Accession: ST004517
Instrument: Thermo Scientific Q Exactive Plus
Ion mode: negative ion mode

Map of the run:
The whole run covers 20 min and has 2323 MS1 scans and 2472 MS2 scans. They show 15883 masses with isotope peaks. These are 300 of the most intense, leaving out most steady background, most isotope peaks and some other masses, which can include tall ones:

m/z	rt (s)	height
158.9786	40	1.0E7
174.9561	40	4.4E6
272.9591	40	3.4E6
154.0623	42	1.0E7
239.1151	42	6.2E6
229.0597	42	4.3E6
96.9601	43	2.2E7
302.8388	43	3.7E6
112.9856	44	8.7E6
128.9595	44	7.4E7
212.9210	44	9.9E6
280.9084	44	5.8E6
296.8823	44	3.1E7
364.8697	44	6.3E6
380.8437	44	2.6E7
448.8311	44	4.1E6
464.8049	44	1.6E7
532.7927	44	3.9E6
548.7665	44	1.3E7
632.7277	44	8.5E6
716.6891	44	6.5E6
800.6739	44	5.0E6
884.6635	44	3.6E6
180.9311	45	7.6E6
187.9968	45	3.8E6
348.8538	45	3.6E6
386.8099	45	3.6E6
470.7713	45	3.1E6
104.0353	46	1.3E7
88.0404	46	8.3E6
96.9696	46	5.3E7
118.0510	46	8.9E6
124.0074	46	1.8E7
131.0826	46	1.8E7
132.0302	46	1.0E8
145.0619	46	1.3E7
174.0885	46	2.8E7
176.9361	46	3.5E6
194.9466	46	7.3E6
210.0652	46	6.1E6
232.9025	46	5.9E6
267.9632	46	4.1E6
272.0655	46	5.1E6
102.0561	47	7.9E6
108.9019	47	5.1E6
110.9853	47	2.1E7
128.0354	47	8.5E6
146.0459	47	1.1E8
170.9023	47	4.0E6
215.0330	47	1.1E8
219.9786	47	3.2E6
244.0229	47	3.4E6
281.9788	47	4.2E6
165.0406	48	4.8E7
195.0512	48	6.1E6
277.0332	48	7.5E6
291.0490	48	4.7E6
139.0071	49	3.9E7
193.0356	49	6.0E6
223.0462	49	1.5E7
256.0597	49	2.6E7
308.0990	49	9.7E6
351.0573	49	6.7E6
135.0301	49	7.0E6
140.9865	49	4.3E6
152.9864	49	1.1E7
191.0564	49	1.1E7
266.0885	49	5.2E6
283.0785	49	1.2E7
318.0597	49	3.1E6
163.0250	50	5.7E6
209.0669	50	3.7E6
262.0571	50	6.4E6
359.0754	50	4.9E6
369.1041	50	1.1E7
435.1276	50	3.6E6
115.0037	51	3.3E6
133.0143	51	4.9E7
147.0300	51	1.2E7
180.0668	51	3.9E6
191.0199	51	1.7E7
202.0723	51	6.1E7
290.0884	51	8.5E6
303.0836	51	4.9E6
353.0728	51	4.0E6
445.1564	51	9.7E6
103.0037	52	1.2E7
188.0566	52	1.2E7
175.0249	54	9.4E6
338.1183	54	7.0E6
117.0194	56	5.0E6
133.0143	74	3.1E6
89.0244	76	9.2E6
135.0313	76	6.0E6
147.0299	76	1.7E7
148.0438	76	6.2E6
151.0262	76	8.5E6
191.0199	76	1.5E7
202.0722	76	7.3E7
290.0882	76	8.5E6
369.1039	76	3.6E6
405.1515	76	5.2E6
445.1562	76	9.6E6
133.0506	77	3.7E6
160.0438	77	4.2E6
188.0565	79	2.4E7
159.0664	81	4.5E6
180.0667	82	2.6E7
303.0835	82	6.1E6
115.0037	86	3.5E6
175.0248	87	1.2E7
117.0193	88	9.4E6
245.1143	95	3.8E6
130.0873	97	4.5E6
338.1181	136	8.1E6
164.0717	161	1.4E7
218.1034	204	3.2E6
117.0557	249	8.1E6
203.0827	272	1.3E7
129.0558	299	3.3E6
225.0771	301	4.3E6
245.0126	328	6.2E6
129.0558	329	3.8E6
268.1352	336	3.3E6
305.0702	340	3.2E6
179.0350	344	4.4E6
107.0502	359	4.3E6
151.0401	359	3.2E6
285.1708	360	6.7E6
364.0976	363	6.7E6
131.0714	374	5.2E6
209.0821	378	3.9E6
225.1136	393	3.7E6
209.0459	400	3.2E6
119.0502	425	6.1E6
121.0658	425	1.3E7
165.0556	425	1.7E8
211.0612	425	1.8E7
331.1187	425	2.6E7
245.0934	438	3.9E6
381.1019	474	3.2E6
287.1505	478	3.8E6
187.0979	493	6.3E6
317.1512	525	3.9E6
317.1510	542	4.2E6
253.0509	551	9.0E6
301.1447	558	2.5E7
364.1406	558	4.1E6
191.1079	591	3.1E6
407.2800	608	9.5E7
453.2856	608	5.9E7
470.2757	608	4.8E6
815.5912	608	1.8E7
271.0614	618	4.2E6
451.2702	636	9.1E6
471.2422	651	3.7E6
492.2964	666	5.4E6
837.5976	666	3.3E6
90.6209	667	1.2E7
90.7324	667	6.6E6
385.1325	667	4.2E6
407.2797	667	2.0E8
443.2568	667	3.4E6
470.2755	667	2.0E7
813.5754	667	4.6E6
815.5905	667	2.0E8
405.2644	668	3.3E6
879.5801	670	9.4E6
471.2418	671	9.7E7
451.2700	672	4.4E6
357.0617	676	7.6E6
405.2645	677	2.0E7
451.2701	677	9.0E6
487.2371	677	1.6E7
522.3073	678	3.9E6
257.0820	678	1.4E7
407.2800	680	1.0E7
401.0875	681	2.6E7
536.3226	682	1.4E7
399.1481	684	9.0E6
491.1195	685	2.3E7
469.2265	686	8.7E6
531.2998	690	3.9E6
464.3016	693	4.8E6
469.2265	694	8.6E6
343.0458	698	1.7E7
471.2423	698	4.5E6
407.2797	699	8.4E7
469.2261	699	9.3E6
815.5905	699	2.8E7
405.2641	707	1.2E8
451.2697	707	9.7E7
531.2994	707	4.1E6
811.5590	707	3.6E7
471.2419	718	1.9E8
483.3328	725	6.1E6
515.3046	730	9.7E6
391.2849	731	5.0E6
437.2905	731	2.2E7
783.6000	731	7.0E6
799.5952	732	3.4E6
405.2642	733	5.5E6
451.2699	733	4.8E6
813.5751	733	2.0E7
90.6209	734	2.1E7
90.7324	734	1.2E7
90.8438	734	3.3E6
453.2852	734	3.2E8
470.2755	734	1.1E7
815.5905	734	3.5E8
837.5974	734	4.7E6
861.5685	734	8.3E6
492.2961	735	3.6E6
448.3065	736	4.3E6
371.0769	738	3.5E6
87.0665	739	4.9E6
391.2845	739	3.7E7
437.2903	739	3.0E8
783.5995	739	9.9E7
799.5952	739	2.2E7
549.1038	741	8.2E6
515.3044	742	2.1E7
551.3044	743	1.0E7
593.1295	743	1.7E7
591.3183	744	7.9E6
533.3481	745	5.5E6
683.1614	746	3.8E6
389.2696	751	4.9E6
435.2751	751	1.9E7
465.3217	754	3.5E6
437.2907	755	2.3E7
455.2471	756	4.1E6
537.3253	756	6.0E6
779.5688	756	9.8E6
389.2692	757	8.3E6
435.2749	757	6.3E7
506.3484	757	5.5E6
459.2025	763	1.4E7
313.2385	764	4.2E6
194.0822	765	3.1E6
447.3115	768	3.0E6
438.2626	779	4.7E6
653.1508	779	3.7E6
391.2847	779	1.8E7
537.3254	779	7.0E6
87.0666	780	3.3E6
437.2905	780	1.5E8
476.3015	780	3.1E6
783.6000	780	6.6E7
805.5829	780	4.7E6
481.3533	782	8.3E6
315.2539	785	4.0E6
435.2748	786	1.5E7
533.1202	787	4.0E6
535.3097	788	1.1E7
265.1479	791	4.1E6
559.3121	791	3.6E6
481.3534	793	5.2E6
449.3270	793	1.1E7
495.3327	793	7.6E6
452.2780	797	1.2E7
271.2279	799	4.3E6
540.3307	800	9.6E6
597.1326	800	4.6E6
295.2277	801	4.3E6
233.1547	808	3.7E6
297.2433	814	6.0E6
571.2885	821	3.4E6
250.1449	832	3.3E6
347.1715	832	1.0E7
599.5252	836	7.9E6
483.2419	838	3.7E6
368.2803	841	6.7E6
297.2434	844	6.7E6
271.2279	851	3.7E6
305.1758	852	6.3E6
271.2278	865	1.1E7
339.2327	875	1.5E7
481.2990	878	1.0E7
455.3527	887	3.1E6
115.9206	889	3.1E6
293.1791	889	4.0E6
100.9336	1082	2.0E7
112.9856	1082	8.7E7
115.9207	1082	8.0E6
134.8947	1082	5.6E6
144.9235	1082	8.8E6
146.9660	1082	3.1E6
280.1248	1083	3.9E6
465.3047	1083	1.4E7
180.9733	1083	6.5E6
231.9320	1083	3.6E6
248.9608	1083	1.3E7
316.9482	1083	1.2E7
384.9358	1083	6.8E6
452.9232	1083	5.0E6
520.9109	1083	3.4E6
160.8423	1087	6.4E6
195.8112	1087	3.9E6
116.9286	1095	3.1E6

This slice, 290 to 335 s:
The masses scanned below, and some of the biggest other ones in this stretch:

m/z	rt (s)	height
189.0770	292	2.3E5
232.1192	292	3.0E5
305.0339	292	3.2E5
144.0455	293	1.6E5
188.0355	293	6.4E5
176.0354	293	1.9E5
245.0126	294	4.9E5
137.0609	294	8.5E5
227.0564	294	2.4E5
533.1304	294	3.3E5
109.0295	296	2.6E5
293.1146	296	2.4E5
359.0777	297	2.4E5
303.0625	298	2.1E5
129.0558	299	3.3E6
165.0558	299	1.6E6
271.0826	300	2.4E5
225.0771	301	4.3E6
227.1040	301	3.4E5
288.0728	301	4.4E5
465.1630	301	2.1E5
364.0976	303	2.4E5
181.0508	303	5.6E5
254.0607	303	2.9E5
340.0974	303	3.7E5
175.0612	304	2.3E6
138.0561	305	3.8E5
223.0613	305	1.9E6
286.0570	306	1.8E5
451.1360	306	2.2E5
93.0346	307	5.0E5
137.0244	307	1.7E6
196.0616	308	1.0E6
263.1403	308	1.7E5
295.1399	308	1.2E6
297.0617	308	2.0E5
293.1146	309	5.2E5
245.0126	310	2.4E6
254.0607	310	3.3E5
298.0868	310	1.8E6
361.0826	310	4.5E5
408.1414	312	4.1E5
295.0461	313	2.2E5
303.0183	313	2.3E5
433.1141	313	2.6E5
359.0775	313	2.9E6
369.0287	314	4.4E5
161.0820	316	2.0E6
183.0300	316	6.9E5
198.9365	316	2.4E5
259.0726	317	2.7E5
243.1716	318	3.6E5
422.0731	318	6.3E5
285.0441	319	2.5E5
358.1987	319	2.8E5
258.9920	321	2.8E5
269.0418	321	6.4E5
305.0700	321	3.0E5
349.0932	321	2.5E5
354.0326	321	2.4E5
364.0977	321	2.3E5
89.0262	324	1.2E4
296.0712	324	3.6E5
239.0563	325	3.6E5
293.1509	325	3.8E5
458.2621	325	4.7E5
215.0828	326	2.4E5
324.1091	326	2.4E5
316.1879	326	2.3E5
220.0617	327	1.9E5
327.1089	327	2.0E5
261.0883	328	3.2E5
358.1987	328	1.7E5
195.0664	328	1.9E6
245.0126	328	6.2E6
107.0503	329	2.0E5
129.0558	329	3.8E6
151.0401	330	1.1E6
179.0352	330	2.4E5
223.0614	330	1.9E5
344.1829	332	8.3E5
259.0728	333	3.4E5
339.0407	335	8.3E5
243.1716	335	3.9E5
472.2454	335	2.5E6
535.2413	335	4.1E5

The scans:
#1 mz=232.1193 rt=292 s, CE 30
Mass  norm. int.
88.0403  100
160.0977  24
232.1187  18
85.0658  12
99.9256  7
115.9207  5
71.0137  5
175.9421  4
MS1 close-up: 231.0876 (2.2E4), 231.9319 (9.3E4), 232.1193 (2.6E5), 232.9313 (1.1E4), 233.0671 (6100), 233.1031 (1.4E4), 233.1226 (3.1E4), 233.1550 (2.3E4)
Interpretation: Likely formula C10H19NO5 ([M-H]-, ion C10H18NO5-). Estimated probability 0.98.
Peak assignments: 71.0137 C3H3O2- loss of C7H15NO3; 85.0658 C5H9O- loss of C5H9NO4; 88.0403 C3H6NO2- loss of C7H12O3; 160.0977 C7H14NO3- loss of C3H4O2; 232.1187 precursor
Chance of each structure for C10H19NO5 [M-H]-: CC(O)C(C)(C)C(O)C(=O)NCCC(=O)O: 0.45; CC(C)(CCO)C(O)C(=O)NCCC(=O)O: 0.04; COCC(C)(C)C(O)C(=O)NCCC(=O)O: 0.03; something else: 0.48

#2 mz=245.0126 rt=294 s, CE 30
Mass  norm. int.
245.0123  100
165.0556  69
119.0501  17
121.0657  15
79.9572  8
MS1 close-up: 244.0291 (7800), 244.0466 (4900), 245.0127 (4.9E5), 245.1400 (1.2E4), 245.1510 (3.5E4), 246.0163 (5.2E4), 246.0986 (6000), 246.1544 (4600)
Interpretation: Likely formula C9H10O6S ([M-H]-, ion C9H9O6S-). Estimated probability 0.99.
Peak assignments: 119.0501 C8H7O- loss of CH2O5S; 121.0657 C8H9O- loss of CO5S; 165.0556 C9H9O3- loss of SO3; 245.0123 precursor
Chance of each structure for C9H10O6S [M-H]-: 2-[4-(sulfooxy)phenyl]propanoic acid, CC(C(=O)O)c1ccc(OS(=O)(=O)O)cc1: 0.13; 3-[4-(sulfooxy)phenyl]propanoic acid, O=C(O)CCc1ccc(OS(=O)(=O)O)cc1: 0.12; 3-(3-Hydroxyphenyl)propionic acid sulfate, O=C(O)CCc1cccc(OS(=O)(=O)O)c1: 0.11; something else: 0.64

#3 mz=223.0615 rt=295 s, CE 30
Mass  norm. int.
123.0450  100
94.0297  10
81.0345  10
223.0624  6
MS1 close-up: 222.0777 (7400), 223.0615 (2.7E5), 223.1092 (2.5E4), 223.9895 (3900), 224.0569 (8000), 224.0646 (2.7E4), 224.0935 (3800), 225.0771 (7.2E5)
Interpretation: Likely formula C11H12O5 ([M-H]-, ion C11H11O5-). Estimated probability 0.99.
Peak assignments: 81.0345 C5H5O- loss of C6H6O4; 123.0450 C7H7O2- loss of C4H4O3; 223.0624 precursor
Chance of each structure for C11H12O5 [M-H]-: 4-(2,4-dihydroxy-6-methylphenyl)-4-oxobutanoic acid, Cc1cc(O)cc(O)c1C(=O)CCC(=O)O: 0.18; O=C(O)CCC(=O)Cc1cc(O)cc(O)c1 (in silico): 0.06; something else: 0.76

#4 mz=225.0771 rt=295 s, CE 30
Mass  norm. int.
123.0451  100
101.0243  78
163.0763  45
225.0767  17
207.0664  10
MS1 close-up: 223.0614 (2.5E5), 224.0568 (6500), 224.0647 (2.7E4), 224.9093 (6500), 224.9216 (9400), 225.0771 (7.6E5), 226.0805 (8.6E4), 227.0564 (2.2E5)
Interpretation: Composition C11H13O5-; not identified further. Estimated probability 1.00.
Peak assignments: 101.0243 C4H5O3- loss of C7H8O2; 123.0451 C7H7O2- loss of C4H6O3; 163.0763 C10H11O2- loss of CH2O3; 207.0664 C11H11O4- loss of H2O; 225.0767 precursor

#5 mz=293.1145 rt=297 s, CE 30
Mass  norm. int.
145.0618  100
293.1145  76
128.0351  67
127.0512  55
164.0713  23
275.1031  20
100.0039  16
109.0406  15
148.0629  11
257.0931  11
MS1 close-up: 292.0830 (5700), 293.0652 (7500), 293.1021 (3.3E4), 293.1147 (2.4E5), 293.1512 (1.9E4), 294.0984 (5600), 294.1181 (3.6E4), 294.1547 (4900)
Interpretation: Composition C14H17N2O5-; not identified further. Estimated probability 1.00.
Peak assignments: 100.0039 C3H2NO3- loss of C11H15NO2; 109.0406 C5H5N2O- loss of C9H12O4; 127.0512 C5H7N2O2- loss of C9H10O3; 128.0351 C5H6NO3- loss of C9H11NO2; 145.0618 C5H9N2O3- loss of C9H8O2; 164.0713 C9H10NO2- loss of C5H7NO3; 257.0931 C14H13N2O3- loss of 2 H2O; 275.1031 C14H15N2O4- loss of H2O; 293.1145 precursor

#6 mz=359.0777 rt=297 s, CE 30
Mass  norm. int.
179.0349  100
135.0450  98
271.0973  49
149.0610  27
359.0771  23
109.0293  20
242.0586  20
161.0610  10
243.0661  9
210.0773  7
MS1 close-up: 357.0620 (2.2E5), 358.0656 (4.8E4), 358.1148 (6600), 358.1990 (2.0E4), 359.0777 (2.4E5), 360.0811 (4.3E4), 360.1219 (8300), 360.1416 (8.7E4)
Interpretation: Composition C18H15O8-; not identified further. Estimated probability 1.00. Class: Stilbenes.
Peak assignments: 109.0293 C6H5O2-; 135.0450 C8H7O2-; 149.0610 C9H9O2-; 161.0610 C10H9O2- loss of C8H6O6; 179.0349 C9H7O4- loss of C9H8O4; 242.0586 C14H10O4-•; 243.0661 C14H11O4- loss of C4H4O4; 271.0973 C16H15O4- loss of C2O4; 359.0771 precursor

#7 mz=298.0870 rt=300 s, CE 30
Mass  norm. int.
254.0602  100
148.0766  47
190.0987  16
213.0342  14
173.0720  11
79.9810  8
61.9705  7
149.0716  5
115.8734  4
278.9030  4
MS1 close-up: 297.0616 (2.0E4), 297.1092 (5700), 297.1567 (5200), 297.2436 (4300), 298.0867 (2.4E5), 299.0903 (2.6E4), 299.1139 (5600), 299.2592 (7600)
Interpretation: Likely formula C12H17N3O4S ([M-H]-, ion C12H16N3O4S-). Estimated probability 0.73.
Peak assignments: 148.0766 C9H10NO- loss of C3H6N2O3S; 149.0716 C8H9N2O- loss of C4H7NO3S; 173.0720 C10H9N2O- loss of C2H7NO3S; 190.0987 C10H12N3O- loss of C2H4O3S; 213.0342 C8H9N2O3S- loss of C4H7NO; 254.0602 C10H12N3O3S- loss of C2H4O

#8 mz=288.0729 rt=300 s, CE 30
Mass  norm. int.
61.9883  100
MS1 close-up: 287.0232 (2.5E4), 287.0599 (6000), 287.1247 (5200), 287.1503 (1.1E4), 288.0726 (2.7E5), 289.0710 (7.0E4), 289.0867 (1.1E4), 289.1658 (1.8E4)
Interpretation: Elutes with scan 4, and the two masses fit one molecule, C11H14O5, as [M-H]- there and [M+NO3]- here. From this scan alone: Candidate ion formulas, none certain: C11H14NO8-, score 0.87.

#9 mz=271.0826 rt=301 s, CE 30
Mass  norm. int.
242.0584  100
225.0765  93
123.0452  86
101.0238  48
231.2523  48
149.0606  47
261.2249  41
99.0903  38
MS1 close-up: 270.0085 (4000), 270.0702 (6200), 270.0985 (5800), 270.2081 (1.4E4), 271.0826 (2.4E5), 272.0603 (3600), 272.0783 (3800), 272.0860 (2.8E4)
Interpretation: Appears at about the same time as scan 4, and the two masses fit one molecule, C11H14O5, as [M-H]- there and [M+HCOO]- here. That would make the ion C12H15O7-.
Peak assignments: 101.0238 C4H5O3- loss of C8H10O4; 123.0452 C7H7O2- loss of C5H8O5; 149.0606 C9H9O2- loss of C3H6O5; 225.0765 C11H13O5- loss of CH2O2

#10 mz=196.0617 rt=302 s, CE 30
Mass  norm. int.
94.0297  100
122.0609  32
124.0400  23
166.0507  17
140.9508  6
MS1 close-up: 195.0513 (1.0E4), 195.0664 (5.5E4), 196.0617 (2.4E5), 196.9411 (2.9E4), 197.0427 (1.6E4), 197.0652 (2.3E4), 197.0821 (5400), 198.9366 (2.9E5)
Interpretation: Likely formula C9H11NO4 ([M-H]-, ion C9H10NO4-). Estimated probability 0.91.
Peak assignments: 94.0297 C5H4NO- loss of C4H6O3; 122.0609 C7H8NO- loss of C2H2O3; 124.0400 C6H6NO2- loss of C3H4O2; 166.0507 C8H8NO3- loss of CH2O
Chance of each structure for C9H11NO4 [M-H]-: alapyridaine, CC(C(=O)[O-])[n+]1cc(O)ccc1CO: 0.06; 2-[2-formyl-5-(hydroxymethyl)pyrrol-1-yl]propanoic acid, CC(C(=O)O)n1c(C=O)ccc1CO (in silico): 0.03; CCn1cc(C(=O)O)c(=O)cc1CO (in silico): 0.03; something else: 0.88

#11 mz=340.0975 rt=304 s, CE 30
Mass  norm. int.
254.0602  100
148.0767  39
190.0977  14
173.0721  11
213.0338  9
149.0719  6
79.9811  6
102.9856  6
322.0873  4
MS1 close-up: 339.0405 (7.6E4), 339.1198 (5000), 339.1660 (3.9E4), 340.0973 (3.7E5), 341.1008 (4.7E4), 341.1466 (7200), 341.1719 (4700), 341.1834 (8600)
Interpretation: Tentative composition C14H18N3O5S-. Estimated probability 0.74.
Peak assignments: 102.9856 C3H3O2S-; 148.0767 C9H10NO- loss of C5H8N2O4S; 149.0719 C8H9N2O- loss of C6H9NO4S; 173.0721 C10H9N2O- loss of C4H9NO4S; 190.0977 C10H12N3O- loss of C4H6O4S; 213.0338 C8H9N2O3S- loss of C6H9NO2; 254.0602 C10H12N3O3S- loss of C4H6O2; 322.0873 C14H16N3O4S- loss of H2O

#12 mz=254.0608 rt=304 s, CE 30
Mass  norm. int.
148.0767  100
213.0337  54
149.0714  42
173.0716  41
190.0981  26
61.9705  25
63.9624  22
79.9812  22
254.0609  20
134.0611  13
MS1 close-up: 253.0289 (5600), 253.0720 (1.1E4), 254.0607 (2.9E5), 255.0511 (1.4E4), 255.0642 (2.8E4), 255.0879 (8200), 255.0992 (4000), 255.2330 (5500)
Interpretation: Comes out with scan 11, which has this ion among its fragments, so it may be a piece broken off in the ion source. Going by this scan only: Composition C10H12N3O3S-; not identified further. Estimated probability 1.00. Class: Benzene and substituted derivatives.
Peak assignments: 134.0611 C8H8NO- loss of C2H4N2O2S; 148.0767 C9H10NO- loss of CH2N2O2S; 149.0714 C8H9N2O- loss of C2H3NO2S; 173.0716 C10H9N2O- loss of H3NO2S; 190.0981 C10H12N3O- loss of O2S; 213.0337 C8H9N2O3S- loss of C2H3N; 254.0609 precursor

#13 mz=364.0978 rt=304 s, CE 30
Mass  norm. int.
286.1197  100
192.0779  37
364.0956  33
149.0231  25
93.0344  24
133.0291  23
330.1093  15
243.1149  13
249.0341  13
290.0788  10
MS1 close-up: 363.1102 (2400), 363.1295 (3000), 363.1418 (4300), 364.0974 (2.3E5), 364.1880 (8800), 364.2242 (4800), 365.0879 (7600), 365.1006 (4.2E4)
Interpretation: Likely formula C16H19N3O5S ([M-H]-, ion C16H18N3O5S-). Estimated probability 0.96.
Peak assignments: 93.0344 C6H5O-; 133.0291 C8H5O2-; 192.0779 C9H10N3O2- loss of C7H8O3S; 249.0341 C11H9N2O3S- loss of C5H9NO2; 286.1197 C15H16N3O3- loss of CH2O2S; 290.0788 C13H12N3O5- loss of C3H6S; 330.1093 C16H16N3O5- loss of H2S; 364.0956 precursor
Chance of each structure for C16H19N3O5S [M-H]-: Amoxicillin, CC1(C)SC2C(NC(=O)C(N)c3ccc(O)cc3)C(=O)N2C1C(=O)O: 0.29; amoxicillin diketopiperazine, CC1(C)SC(C2NC(=O)C(c3ccc(O)cc3)NC2=O)NC1C(=O)O: 0.20; something else: 0.51

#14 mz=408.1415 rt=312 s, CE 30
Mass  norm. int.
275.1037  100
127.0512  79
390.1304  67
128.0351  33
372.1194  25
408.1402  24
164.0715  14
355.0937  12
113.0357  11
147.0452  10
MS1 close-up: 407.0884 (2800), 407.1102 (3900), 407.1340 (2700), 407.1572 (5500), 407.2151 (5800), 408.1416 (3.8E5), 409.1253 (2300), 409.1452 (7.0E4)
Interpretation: Likely formula C18H23N3O8 ([M-H]-, ion C18H22N3O8-). Estimated probability 0.98.
Peak assignments: 113.0357 C4H5N2O2-; 127.0512 C5H7N2O2-; 128.0351 C5H6NO3-; 147.0452 C9H7O2-; 164.0715 C9H10NO2-; 275.1037 C14H15N2O4- loss of C4H7NO4; 355.0937 C18H15N2O6- loss of 2 H2O + NH3; 372.1194 C18H18N3O6- loss of 2 H2O; 390.1304 C18H20N3O7- loss of H2O; 408.1402 precursor
Chance of each structure for C18H23N3O8 [M-H]-: Asp-Glu-Phe, NC(CC(=O)O)C(=O)NC(CCC(=O)O)C(=O)NC(Cc1ccccc1)C(=O)O: 0.49; something else: 0.51

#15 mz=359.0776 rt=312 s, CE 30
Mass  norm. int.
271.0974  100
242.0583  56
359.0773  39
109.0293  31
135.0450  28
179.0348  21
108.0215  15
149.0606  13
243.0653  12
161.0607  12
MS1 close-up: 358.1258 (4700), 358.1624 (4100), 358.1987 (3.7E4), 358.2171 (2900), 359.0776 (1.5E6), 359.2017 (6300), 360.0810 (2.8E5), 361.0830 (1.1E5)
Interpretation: Composition C18H15O8-; not identified further. Estimated probability 1.00. Class: Stilbenes.
Peak assignments: 108.0215 C6H4O2-•; 109.0293 C6H5O2-; 135.0450 C8H7O2-; 149.0606 C9H9O2-; 161.0607 C10H9O2- loss of C8H6O6; 179.0348 C9H7O4- loss of C9H8O4; 242.0583 C14H10O4-•; 243.0653 C14H11O4- loss of C4H4O4; 271.0974 C16H15O4- loss of C2O4; 359.0773 precursor

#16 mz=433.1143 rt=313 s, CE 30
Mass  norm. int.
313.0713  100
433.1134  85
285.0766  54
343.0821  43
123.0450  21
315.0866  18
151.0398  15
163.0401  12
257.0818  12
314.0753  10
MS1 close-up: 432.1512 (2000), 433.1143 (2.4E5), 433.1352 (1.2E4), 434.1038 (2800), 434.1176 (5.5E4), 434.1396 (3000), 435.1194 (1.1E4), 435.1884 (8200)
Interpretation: Likely formula C21H22O10 ([M-H]-, ion C21H21O10-). Estimated probability 0.99.
Peak assignments: 123.0450 C7H7O2-; 151.0398 C8H7O3-; 163.0401 C9H7O3-; 257.0818 C15H13O4- loss of C6H8O6; 285.0766 C16H13O5- loss of C5H8O5; 313.0713 C17H13O6- loss of C4H8O4; 315.0866 C17H15O6- loss of C4H6O4; 343.0821 C18H15O7- loss of C3H6O3; 433.1134 precursor

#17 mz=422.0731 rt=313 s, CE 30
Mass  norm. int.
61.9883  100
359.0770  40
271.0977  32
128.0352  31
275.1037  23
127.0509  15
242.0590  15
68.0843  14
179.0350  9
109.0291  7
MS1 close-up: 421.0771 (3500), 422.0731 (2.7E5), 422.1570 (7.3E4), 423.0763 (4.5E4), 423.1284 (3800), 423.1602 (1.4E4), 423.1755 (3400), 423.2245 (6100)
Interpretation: Not annotated.

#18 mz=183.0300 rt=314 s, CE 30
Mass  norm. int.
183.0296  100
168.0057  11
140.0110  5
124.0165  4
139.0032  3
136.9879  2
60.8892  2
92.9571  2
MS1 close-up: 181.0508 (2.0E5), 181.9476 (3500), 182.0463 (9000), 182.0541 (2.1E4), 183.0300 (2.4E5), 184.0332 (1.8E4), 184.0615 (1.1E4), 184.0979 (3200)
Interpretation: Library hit: Methylgallate; C8H8O5; [M-H]-; COC(=O)c1cc(O)c(O)c(O)c1. Alternative with the same formula: 4-O-methylgallic acid (COc1c(O)cc(C(=O)O)cc1O). Class: Benzene and substituted derivatives.
Peak assignments: 124.0165 C6H4O3-•; 140.0110 C6H4O4-•; 168.0057 C7H4O5-•; 183.0296 precursor

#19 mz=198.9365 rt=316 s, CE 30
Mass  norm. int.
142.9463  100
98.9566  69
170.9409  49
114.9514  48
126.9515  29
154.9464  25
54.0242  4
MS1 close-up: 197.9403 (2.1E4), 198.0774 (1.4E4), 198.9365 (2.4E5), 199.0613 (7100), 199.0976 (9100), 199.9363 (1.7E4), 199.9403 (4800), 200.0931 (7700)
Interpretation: Likely inorganic or metal-containing ion. Estimated probability 0.80.

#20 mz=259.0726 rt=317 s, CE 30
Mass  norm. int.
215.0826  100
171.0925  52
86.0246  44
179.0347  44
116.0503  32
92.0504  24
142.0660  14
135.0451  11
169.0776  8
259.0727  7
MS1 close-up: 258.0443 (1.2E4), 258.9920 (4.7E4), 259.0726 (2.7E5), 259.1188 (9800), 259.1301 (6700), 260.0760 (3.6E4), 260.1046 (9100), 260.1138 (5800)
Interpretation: [M-H]- of C13H12N2O4; best candidate, uncertain: O=C(O)C1Cc2c([nH]c3ccccc23)C(C(=O)O)N1. Estimated probability 0.62.
Peak assignments: 86.0246 C3H4NO2- loss of C10H7NO2; 92.0504 C6H6N- loss of C7H5NO4; 116.0503 C8H6N- loss of C5H5NO4; 135.0451 C8H7O2- loss of C5H4N2O2; 142.0660 C10H8N- loss of C3H3NO4; 169.0776 C11H9N2- loss of C2H2O4; 171.0925 C11H11N2- loss of C2O4; 179.0347 C9H7O4- loss of C4H4N2; 215.0826 C12H11N2O2- loss of CO2; 259.0727 precursor
Chance of each structure for C13H12N2O4 [M-H]-: O=C(O)C1Cc2c([nH]c3ccccc23)C(C(=O)O)N1: 0.62; something else: 0.38

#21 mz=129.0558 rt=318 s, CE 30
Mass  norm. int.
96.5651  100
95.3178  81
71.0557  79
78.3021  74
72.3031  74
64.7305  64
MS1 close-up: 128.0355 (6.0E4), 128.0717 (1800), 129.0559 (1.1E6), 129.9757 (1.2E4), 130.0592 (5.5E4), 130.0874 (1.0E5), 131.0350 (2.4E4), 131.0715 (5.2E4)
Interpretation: Composition C6H9O3-; not identified further. A better scan would help confirm this. Some main peaks are unassigned, so the spectrum may be mixed.

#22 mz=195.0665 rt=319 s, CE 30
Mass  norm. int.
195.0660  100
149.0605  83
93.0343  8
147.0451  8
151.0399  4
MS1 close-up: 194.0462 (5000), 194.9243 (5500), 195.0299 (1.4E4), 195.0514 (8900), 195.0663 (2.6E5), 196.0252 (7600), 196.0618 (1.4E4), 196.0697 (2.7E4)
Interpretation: Composition C10H11O4-; not identified further. Estimated probability 1.00.
Peak assignments: 93.0343 C6H5O- loss of C4H6O3; 147.0451 C9H7O2- loss of CH4O2; 149.0605 C9H9O2- loss of CH2O2; 151.0399 C8H7O3- loss of C2H4O; 195.0660 precursor

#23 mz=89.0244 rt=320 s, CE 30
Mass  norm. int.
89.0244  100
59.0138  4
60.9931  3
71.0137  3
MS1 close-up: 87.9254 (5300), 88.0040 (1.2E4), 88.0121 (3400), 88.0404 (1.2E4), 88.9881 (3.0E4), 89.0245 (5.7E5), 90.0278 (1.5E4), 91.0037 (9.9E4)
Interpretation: Likely formula C3H6O3 ([M-H]-, ion C3H5O3-). Estimated probability 0.88.
Peak assignments: 59.0138 C2H3O2- loss of CH2O; 60.9931 CHO3- loss of C2H4; 71.0137 C3H3O2- loss of H2O; 89.0244 precursor
Chance of each structure for C3H6O3 [M-H]-: 3-hydroxypropionic acid, O=C(O)CCO: 0.12; Dihydroxyacetone, O=C(CO)CO: 0.12; oxetane-2,2-diol, OC1(O)CCO1: 0.03; something else: 0.73

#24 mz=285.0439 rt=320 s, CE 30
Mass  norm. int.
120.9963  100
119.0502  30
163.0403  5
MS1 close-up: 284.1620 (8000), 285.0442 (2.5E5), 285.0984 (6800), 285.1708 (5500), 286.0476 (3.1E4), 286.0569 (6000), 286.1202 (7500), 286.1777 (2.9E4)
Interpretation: Composition C12H13O6S-; not identified further. Estimated probability 0.99. Class: Phenylpropanoic acids.
Peak assignments: 119.0502 C8H7O- loss of C4H6O5S; 120.9963 C3H5O3S- loss of C9H8O3; 163.0403 C9H7O3- loss of C3H6O3S

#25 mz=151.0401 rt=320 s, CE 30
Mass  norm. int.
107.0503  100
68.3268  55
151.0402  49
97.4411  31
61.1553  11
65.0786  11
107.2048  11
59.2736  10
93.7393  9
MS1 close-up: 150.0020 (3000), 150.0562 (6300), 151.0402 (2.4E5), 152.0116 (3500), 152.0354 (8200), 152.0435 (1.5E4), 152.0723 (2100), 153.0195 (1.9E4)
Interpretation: Composition C8H7O3-; not identified further. A better scan would help confirm this.

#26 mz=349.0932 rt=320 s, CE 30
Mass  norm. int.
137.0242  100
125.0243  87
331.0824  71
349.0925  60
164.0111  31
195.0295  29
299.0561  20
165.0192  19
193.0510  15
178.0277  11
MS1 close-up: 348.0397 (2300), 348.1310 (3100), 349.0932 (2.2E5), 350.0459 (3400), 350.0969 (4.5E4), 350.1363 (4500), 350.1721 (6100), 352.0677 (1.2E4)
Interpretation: Likely formula C17H18O8 ([M-H]-, ion C17H17O8-). Estimated probability 1.00. Class: Flavonoids.
Peak assignments: 125.0243 C6H5O3-; 137.0242 C7H5O3-; 165.0192 C8H5O4- loss of C9H12O4; 178.0277 C9H6O4-•; 193.0510 C10H9O4- loss of C7H8O4; 195.0295 C9H7O5- loss of C8H10O3; 299.0561 C16H11O6-; 331.0824 C17H15O7- loss of H2O; 349.0925 precursor
Chance of each structure for C17H18O8 [M-H]-: COc1cc(OC)c2c(c1)OC(c1cc(O)c(O)c(O)c1)C(O)C2O: 0.06; COc1cc(C2(O)Oc3cc(O)cc(O)c3CC2O)cc(OC)c1O (in silico): 0.05; something else: 0.89

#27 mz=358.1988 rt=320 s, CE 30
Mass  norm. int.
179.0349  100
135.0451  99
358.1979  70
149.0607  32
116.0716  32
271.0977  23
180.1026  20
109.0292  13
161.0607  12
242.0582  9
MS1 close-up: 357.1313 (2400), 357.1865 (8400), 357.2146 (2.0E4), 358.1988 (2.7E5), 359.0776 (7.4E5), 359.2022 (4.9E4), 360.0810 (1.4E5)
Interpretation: Likely formula C16H29N3O6 ([M-H]-, ion C16H28N3O6-). A better scan would help confirm this. Estimated probability 0.93.
Peak assignments: 109.0292 C6H5O2-; 116.0716 C5H10NO2-; 135.0451 C8H7O2-; 149.0607 C9H9O2-; 161.0607 C10H9O2-; 179.0349 C9H7O4-; 180.1026 C10H14NO2- loss of C6H14N2O4; 358.1979 precursor
Chance of each structure for C16H29N3O6 [M-H]-: Glu-Leu-Val, CC(C)CC(NC(=O)C(N)CCC(=O)O)C(=O)NC(C(=O)O)C(C)C: 0.17; Glu-Ile-Val, CCC(C)C(NC(=O)C(N)CCC(=O)O)C(=O)NC(C(=O)O)C(C)C: 0.09; something else: 0.74

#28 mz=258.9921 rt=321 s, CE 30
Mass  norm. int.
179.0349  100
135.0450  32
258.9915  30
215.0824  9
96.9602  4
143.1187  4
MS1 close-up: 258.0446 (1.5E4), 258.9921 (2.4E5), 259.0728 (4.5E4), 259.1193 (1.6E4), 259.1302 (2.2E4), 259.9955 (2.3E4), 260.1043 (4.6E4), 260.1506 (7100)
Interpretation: Likely formula C9H8O7S ([M-H]-, ion C9H7O7S-). Estimated probability 0.98.
Peak assignments: 96.9602 HO4S- loss of C9H6O3; 135.0450 C8H7O2- loss of CO5S; 179.0349 C9H7O4- loss of SO3; 258.9915 precursor

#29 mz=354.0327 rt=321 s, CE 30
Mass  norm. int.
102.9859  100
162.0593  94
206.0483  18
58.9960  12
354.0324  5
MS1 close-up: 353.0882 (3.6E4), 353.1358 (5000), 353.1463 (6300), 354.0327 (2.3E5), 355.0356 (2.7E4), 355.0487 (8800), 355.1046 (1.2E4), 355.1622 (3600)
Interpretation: Candidate ion formulas, none certain: C11H16NO8S2-, score 0.53. The first would be C11H17NO8S2 as [M-H]-. Under C11H16NO8S2-: fragments: 206.0483 C7H12NO4S-, 162.0593 C6H12NO2S-, 102.9859 C3H3O2S-, 58.9960 C2H3S-.

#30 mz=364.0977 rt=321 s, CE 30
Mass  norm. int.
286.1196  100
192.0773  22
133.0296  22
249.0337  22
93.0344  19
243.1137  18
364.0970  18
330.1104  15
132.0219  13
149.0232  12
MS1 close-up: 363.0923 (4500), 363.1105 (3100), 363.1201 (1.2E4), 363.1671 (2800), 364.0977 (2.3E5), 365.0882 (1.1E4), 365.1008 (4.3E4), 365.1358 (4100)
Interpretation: Likely formula C16H19N3O5S ([M-H]-, ion C16H18N3O5S-). Estimated probability 0.99.
Peak assignments: 93.0344 C6H5O-; 133.0296 C8H5O2-; 192.0773 C9H10N3O2- loss of C7H8O3S; 243.1137 C14H15N2O2- loss of C2H3NO3S; 249.0337 C11H9N2O3S- loss of C5H9NO2; 286.1196 C15H16N3O3- loss of CH2O2S; 330.1104 C16H16N3O5- loss of H2S; 364.0970 precursor
Chance of each structure for C16H19N3O5S [M-H]-: Amoxicillin, CC1(C)SC2C(NC(=O)C(N)c3ccc(O)cc3)C(=O)N2C1C(=O)O: 0.29; amoxicillin diketopiperazine, CC1(C)SC(C2NC(=O)C(c3ccc(O)cc3)NC2=O)NC1C(=O)O: 0.20; something else: 0.51

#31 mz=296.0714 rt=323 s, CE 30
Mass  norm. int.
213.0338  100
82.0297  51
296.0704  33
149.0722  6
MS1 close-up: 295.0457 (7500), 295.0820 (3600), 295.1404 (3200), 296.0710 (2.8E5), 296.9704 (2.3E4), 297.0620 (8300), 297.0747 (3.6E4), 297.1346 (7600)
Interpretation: Composition C12H14N3O4S-; not identified further. Estimated probability 1.00. Class: Benzene and substituted derivatives.
Peak assignments: 82.0297 C4H4NO-; 149.0722 C8H9N2O- loss of C4H5NO3S; 213.0338 C8H9N2O3S- loss of C4H5NO; 296.0704 precursor

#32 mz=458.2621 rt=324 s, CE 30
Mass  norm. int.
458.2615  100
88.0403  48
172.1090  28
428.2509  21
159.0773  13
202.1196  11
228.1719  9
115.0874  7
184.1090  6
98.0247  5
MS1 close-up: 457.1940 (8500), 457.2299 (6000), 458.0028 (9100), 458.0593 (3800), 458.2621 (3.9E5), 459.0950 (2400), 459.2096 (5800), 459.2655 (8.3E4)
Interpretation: Likely formula C20H37N5O7 ([M-H]-, ion C20H36N5O7-). Estimated probability 0.96. Class: Carboxylic acids and derivatives.
Peak assignments: 88.0403 C3H6NO2-; 98.0247 C4H4NO2-; 115.0874 C5H11N2O-; 159.0773 C6H11N2O3-; 172.1090 C7H14N3O2-; 184.1090 C8H14N3O2-; 202.1196 C8H16N3O3-; 228.1719 C11H22N3O2-; 428.2509 C19H34N5O6- loss of CH2O; 458.2615 precursor

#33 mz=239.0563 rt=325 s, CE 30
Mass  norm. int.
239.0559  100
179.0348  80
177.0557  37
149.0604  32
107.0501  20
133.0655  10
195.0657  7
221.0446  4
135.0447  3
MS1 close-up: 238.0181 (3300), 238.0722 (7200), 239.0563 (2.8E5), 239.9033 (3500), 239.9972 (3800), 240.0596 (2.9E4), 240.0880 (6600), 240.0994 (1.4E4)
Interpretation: Putatively Eucomic acid (C11H12O6, [M-H]-): O=C(O)CC(O)(Cc1ccc(O)cc1)C(=O)O. (Phenylpropanoids and polyketides > Phenylpropanoic acids).
Peak assignments: 107.0501 C7H7O- from *Cc1ccc(O)cc1; 133.0655 C9H9O- loss of C2H2O5; 135.0447 C8H7O2- loss of C3H4O4; 149.0604 C9H9O2- loss of C2H2O4; 177.0557 C10H9O3- loss of CH2O3; 179.0348 C9H7O4- from *C(O)(Cc1ccc(O)cc1)C(=O)O; 195.0657 C10H11O4- loss of CO2; 221.0446 C11H9O5- loss of H2O; 239.0559 precursor

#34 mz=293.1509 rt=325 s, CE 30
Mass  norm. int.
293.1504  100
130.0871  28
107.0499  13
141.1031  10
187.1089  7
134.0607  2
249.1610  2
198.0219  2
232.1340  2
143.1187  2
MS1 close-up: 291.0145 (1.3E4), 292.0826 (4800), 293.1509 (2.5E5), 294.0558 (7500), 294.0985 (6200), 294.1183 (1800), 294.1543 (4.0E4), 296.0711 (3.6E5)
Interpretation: [M-H]- of C15H22N2O4; a weak lead is H-Tyr-Leu-OH, CC(C)CC(NC(=O)C(N)Cc1ccc(O)cc1)C(=O)O or something close to it. Estimated probability 0.54. Class: Carboxylic acids and derivatives.
Peak assignments: 107.0499 C7H7O- loss of C8H14N2O3; 130.0871 C6H12NO2- loss of C9H9NO2; 134.0607 C8H8NO- loss of C7H13NO3; 141.1031 C7H13N2O- loss of C8H8O3; 143.1187 C7H15N2O- loss of C8H6O3; 187.1089 C8H15N2O3- loss of C7H6O; 232.1340 C14H18NO2- loss of CH3NO2; 249.1610 C14H21N2O2- loss of CO2; 293.1504 precursor

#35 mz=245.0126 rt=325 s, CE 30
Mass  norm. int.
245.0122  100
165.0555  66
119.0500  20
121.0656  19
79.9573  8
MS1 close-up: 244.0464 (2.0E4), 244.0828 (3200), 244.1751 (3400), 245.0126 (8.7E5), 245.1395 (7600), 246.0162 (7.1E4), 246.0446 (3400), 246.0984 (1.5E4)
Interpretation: Likely formula C9H10O6S ([M-H]-, ion C9H9O6S-). Estimated probability 0.99.
Peak assignments: 119.0500 C8H7O- loss of CH2O5S; 121.0656 C8H9O- loss of CO5S; 165.0555 C9H9O3- loss of SO3; 245.0122 precursor
Chance of each structure for C9H10O6S [M-H]-: 2-[4-(sulfooxy)phenyl]propanoic acid, CC(C(=O)O)c1ccc(OS(=O)(=O)O)cc1: 0.13; 3-[4-(sulfooxy)phenyl]propanoic acid, O=C(O)CCc1ccc(OS(=O)(=O)O)cc1: 0.12; 3-(3-Hydroxyphenyl)propionic acid sulfate, O=C(O)CCc1cccc(OS(=O)(=O)O)c1: 0.11; something else: 0.64

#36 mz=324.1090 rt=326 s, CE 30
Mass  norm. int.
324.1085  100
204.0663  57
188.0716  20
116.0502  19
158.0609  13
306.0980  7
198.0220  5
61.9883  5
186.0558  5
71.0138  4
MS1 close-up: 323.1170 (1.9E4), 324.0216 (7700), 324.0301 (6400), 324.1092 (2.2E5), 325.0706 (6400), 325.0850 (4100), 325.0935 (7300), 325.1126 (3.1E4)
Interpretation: Likely formula C15H19NO7 ([M-H]-, ion C15H18NO7-). Estimated probability 0.93.
Peak assignments: 71.0138 C3H3O2-; 116.0502 C8H6N-; 158.0609 C10H8NO- loss of C5H10O6; 186.0558 C11H8NO2- loss of C4H10O5; 188.0716 C11H10NO2- loss of C4H8O5; 204.0663 C11H10NO3- loss of C4H8O4; 306.0980 C15H16NO6- loss of H2O; 324.1085 precursor
Chance of each structure for C15H19NO7 [M-H]-: O=C(O)C(O)(Cc1c[nH]c2ccccc12)C(O)C(O)C(O)CO (in silico): 0.12; something else: 0.88

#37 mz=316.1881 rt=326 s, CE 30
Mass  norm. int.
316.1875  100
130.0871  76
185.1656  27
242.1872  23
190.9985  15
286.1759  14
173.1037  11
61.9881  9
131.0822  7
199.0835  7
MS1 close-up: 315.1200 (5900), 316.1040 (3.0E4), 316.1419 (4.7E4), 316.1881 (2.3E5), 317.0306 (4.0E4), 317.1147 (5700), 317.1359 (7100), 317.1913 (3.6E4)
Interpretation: Composition C14H26N3O5-; not identified further. Estimated probability 1.00. Class: Carboxylic acids and derivatives.
Peak assignments: 130.0871 C6H12NO2- loss of C8H14N2O3; 131.0822 C5H11N2O2- loss of C9H15NO3; 185.1656 C10H21N2O- loss of C4H5NO4; 242.1872 C12H24N3O2- loss of C2H2O3; 286.1759 C13H24N3O4- loss of CH2O; 316.1875 precursor

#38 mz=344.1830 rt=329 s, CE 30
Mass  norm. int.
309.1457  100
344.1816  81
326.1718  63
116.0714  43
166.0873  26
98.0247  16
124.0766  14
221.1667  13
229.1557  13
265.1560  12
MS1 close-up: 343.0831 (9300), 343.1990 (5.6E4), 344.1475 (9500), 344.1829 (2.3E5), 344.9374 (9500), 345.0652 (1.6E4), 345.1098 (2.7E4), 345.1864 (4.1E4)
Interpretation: Likely formula C15H27N3O6 ([M-H]-, ion C15H26N3O6-). Estimated probability 0.97. Class: Polypeptides.
Peak assignments: 98.0247 C4H4NO2-; 116.0714 C5H10NO2-; 124.0766 C7H10NO-; 166.0873 C9H12NO2- loss of C6H14N2O4; 221.1667 C13H21N2O- loss of C2H5NO5; 229.1557 C11H21N2O3- loss of C4H5NO3; 265.1560 C14H21N2O3- loss of CH5NO3; 309.1457 C15H21N2O5- loss of H2O + NH3; 326.1718 C15H24N3O5- loss of H2O; 344.1816 precursor
Chance of each structure for C15H27N3O6 [M-H]-: Asp-Leu-Val, CC(C)CC(NC(=O)C(N)CC(=O)O)C(=O)NC(C(=O)O)C(C)C: 0.08; Asp-Val-Ile, CCC(C)C(NC(=O)C(NC(=O)C(N)CC(=O)O)C(C)C)C(=O)O: 0.07; Asp-Val-Leu, CC(C)CC(NC(=O)C(NC(=O)C(N)CC(=O)O)C(C)C)C(=O)O: 0.06; Asp-Ile-Val, CCC(C)C(NC(=O)C(N)CC(=O)O)C(=O)NC(C(=O)O)C(C)C: 0.04; something else: 0.75

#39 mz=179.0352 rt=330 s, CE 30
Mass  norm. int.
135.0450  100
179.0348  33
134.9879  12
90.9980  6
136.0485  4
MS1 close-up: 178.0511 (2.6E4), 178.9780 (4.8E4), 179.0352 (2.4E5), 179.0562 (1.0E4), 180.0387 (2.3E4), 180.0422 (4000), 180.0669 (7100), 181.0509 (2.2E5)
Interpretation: Likely formula C9H8O4 ([M-H]-, ion C9H7O4-). Estimated probability 0.99.
Peak assignments: 135.0450 C8H7O2- loss of CO2; 179.0348 precursor

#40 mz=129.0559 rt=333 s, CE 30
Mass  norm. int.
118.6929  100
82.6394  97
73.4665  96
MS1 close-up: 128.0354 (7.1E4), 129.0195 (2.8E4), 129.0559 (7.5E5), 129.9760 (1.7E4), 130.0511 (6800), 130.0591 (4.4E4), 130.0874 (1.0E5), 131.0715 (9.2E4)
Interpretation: Composition C6H9O3-; not identified further. A better scan would help confirm this. Some main peaks are unassigned, so the spectrum may be mixed.

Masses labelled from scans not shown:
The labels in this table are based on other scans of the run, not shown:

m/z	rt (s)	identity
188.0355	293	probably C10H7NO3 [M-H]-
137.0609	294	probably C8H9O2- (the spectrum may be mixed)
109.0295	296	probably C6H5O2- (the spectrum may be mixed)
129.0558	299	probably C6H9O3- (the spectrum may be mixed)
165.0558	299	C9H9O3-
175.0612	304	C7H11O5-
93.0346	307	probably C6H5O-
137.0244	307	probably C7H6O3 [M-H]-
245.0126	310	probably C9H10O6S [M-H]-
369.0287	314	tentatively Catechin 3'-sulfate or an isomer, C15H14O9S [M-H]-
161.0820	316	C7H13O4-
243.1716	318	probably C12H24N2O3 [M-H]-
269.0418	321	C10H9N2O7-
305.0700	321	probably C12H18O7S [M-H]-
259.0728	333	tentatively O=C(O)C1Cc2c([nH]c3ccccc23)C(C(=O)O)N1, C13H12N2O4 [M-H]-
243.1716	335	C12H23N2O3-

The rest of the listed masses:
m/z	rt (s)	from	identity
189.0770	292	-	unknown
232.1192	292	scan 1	probably C10H19NO5 [M-H]-
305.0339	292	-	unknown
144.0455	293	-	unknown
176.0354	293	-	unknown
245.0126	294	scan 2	probably C9H10O6S [M-H]-
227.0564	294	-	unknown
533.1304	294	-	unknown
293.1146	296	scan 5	C14H17N2O5-
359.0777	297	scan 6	C18H15O8-
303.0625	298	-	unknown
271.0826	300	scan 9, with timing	probably [M+HCOO]- of the molecule that gives 225.0771 (C11H14O5)
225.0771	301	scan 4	C11H13O5-, which with 271.0826 and 288.0728 fits [M-H]- of C11H14O5
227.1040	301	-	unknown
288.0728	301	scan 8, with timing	probably [M+NO3]- of the molecule that gives 225.0771 (C11H14O5)
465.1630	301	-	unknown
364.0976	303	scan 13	probably C16H19N3O5S [M-H]-
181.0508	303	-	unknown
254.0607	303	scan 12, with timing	C10H12N3O3S-, probably an in-source fragment of the molecule that gives 340.0974 (tentatively C14H18N3O5S-)
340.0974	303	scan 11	tentatively C14H18N3O5S-
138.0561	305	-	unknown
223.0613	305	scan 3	probably C11H12O5 [M-H]-
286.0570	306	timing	probably [M+NO3]- of the molecule that gives 223.0613 (C11H12O5)
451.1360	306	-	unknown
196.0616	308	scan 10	probably C9H11NO4 [M-H]-
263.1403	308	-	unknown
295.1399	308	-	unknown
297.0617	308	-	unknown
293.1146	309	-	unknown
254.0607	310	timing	probably an in-source fragment of the molecule that gives 298.0868 (C12H17N3O4S)
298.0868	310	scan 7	probably C12H17N3O4S [M-H]-
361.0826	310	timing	probably [M+NO3]- of the molecule that gives 298.0868 (C12H17N3O4S)
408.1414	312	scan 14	probably C18H23N3O8 [M-H]-
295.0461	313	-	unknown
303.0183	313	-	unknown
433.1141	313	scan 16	probably C21H22O10 [M-H]-
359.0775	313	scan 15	C18H15O8-
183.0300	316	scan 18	putatively Methylgallate or an isomer, C8H8O5 [M-H]-
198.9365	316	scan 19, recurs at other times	probably an inorganic or metal-containing ion (perhaps background, or a peak's tail)
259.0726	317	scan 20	tentatively O=C(O)C1Cc2c([nH]c3ccccc23)C(C(=O)O)N1, C13H12N2O4 [M-H]-
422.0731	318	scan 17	unknown
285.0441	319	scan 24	C12H13O6S-
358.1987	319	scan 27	probably C16H29N3O6 [M-H]-
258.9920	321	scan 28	probably C9H8O7S [M-H]-
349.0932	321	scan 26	probably C17H18O8 [M-H]-
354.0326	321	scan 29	unknown
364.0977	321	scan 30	probably C16H19N3O5S [M-H]-
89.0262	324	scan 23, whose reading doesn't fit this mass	unknown
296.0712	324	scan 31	C12H14N3O4S-
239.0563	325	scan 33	putatively Eucomic acid, C11H12O6 [M-H]-
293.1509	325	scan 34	tentatively H-Tyr-Leu-OH or an isomer, C15H22N2O4 [M-H]-
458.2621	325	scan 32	probably C20H37N5O7 [M-H]-
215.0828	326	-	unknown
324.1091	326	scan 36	probably C15H19NO7 [M-H]-
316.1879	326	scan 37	C14H26N3O5-
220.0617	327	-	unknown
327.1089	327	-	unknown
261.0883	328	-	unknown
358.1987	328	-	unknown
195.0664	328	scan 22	C10H11O4-
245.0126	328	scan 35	probably C9H10O6S [M-H]-
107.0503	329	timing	probably an in-source fragment of the molecule that gives 151.0401 (C8H7O3-)
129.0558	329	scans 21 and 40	probably C6H9O3- (the spectrum may be mixed)
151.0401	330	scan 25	probably C8H7O3-
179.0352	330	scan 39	probably C9H8O4 [M-H]-
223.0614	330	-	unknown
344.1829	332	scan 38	probably C15H27N3O6 [M-H]-
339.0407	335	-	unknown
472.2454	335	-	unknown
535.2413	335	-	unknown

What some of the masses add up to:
- At 301 s, 3 masses probably come from one molecule, C11H14O5: 225.0771 [M-H]-, 271.0826 [M+HCOO]- and 288.0728 [M+NO3]-.
- At 305 s, 2 masses probably come from one molecule, C11H12O5: 223.0613 [M-H]- and 286.0570 [M+NO3]-.
- At 310 s, 3 masses probably come from one molecule, C12H17N3O4S: 298.0868 [M-H]-, 361.0826 [M+NO3]- and 254.0607 fragment.